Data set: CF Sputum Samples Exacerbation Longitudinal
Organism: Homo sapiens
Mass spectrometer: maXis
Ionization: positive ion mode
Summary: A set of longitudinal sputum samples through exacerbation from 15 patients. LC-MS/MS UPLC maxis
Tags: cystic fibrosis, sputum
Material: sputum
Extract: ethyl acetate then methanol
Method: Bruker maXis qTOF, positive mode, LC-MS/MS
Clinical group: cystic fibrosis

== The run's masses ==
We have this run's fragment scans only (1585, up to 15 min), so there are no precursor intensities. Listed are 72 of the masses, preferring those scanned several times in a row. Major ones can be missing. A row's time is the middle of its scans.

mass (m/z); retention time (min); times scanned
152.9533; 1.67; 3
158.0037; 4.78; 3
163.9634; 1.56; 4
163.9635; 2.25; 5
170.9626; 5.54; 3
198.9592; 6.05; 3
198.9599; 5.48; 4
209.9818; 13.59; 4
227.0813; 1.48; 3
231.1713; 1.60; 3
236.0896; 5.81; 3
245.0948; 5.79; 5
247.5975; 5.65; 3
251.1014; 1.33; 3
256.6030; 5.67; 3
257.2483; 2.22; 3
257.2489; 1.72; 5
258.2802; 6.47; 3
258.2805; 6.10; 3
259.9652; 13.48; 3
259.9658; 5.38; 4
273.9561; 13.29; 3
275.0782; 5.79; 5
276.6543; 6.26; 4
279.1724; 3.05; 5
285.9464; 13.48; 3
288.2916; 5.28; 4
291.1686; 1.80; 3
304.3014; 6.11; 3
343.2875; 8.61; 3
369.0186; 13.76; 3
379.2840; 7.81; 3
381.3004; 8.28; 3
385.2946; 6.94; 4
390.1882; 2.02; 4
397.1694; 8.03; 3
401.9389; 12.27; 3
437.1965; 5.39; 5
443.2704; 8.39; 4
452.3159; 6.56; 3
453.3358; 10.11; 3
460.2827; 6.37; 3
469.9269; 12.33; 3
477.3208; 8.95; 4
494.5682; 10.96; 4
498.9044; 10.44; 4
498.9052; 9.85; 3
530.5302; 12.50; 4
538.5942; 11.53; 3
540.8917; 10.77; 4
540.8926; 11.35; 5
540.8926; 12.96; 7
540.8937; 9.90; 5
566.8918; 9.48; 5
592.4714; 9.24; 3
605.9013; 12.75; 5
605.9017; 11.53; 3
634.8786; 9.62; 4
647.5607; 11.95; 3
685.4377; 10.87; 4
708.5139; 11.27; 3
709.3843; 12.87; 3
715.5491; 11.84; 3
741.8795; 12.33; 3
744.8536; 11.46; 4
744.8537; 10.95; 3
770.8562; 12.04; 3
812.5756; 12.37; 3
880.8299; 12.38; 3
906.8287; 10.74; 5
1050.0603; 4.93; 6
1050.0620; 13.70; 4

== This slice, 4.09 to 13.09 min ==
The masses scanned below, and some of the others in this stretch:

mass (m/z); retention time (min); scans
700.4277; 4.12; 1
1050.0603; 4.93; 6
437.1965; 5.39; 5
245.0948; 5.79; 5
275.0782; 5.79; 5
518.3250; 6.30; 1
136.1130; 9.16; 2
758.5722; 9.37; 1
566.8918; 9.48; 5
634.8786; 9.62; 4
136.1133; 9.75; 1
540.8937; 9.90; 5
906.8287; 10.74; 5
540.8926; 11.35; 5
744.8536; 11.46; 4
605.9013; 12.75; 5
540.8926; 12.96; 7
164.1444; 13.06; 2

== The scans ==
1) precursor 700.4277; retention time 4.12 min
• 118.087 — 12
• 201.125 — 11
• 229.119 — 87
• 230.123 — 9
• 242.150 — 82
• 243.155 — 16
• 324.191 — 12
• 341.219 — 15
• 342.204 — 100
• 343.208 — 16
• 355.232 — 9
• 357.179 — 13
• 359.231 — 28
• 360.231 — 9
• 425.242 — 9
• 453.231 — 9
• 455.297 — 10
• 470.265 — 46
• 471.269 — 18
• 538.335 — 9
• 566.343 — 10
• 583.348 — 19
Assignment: The ion is C32H58N7O10+. Confidence 0.96. Class: Carboxylic acids and derivatives.

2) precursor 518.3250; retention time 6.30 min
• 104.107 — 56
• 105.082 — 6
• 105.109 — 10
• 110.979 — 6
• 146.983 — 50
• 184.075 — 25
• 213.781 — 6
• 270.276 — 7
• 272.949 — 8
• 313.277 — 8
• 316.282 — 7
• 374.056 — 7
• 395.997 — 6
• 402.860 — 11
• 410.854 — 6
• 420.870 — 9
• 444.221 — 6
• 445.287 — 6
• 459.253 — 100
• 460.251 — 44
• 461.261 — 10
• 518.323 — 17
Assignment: [M+Na]+ of LPC 16:0, C24H50NO7P. Confidence 0.91.

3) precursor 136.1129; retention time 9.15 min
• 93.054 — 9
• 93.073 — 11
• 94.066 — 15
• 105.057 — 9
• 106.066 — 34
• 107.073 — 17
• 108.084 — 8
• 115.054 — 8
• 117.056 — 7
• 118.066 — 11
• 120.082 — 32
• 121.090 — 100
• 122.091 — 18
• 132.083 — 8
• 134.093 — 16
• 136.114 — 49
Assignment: The ion is C9H14N+. Confidence 1.00.

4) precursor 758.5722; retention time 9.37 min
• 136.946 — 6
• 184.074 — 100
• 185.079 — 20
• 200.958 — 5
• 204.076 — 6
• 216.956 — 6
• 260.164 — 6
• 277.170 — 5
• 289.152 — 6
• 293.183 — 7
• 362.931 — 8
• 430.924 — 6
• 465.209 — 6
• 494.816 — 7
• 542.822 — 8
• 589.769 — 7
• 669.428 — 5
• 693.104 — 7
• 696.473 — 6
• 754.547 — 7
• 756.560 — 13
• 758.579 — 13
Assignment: Likely formula C42H80NO8P ([M+H]+, ion C42H81NO8P+). Confidence 1.00.

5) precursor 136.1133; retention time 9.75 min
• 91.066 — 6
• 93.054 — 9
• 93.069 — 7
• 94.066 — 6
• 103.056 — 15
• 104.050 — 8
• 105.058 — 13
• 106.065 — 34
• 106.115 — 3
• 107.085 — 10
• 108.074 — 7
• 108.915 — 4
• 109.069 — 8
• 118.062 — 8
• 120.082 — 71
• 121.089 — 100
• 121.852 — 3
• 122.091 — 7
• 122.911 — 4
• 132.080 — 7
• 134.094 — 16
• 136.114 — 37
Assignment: The ion is C9H14N+. Confidence 1.00.

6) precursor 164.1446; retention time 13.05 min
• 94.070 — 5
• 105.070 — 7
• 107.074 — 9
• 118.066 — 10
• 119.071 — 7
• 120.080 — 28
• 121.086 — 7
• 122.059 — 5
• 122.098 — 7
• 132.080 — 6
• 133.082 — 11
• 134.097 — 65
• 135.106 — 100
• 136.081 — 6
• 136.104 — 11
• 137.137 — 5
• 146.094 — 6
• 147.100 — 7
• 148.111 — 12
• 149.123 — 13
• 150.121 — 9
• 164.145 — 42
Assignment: Likely formula C11H17N ([M+H]+, ion C11H18N+). Confidence 0.96.

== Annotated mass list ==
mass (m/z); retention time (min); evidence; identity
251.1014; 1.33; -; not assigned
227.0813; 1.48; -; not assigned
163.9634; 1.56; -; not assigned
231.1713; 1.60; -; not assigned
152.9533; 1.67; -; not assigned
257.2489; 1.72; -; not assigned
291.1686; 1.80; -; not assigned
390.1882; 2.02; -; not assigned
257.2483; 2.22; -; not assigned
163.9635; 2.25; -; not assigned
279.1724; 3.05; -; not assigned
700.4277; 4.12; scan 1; C32H58N7O10+
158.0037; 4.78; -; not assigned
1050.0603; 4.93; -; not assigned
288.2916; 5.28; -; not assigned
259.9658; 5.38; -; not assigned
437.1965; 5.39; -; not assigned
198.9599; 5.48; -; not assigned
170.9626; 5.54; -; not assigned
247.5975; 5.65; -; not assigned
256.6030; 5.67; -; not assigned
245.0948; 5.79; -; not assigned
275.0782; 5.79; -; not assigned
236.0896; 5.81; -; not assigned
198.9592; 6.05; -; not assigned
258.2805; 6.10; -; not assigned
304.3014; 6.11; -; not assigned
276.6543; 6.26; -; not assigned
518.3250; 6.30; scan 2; LPC 16:0, C24H50NO7P [M+Na]+
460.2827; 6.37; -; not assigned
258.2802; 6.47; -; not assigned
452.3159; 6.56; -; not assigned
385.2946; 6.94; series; likely a PEG-type polymer or detergent, in a series with steps of C2H4O
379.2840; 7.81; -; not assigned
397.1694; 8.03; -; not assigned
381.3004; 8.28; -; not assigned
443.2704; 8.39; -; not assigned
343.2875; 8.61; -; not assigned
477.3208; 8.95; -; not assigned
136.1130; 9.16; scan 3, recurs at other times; C9H14N+ (perhaps background, or a peak's tail)
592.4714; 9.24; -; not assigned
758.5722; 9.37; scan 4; probably C42H80NO8P [M+H]+
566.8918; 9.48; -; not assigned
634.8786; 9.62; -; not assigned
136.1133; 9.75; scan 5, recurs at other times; C9H14N+ (perhaps background, or a peak's tail)
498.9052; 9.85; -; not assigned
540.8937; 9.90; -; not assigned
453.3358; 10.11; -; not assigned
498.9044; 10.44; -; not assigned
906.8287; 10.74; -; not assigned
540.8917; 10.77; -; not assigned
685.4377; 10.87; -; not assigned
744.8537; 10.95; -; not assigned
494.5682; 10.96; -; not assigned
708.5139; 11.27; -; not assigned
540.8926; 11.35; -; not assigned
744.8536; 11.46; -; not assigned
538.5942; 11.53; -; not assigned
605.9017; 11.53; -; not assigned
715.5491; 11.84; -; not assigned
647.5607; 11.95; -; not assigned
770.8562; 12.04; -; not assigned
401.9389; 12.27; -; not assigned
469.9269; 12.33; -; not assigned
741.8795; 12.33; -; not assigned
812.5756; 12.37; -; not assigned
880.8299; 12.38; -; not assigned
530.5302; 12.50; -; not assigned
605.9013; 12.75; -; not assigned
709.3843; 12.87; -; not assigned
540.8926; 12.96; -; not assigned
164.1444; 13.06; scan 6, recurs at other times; probably C11H17N [M+H]+ (perhaps background, or a peak's tail)
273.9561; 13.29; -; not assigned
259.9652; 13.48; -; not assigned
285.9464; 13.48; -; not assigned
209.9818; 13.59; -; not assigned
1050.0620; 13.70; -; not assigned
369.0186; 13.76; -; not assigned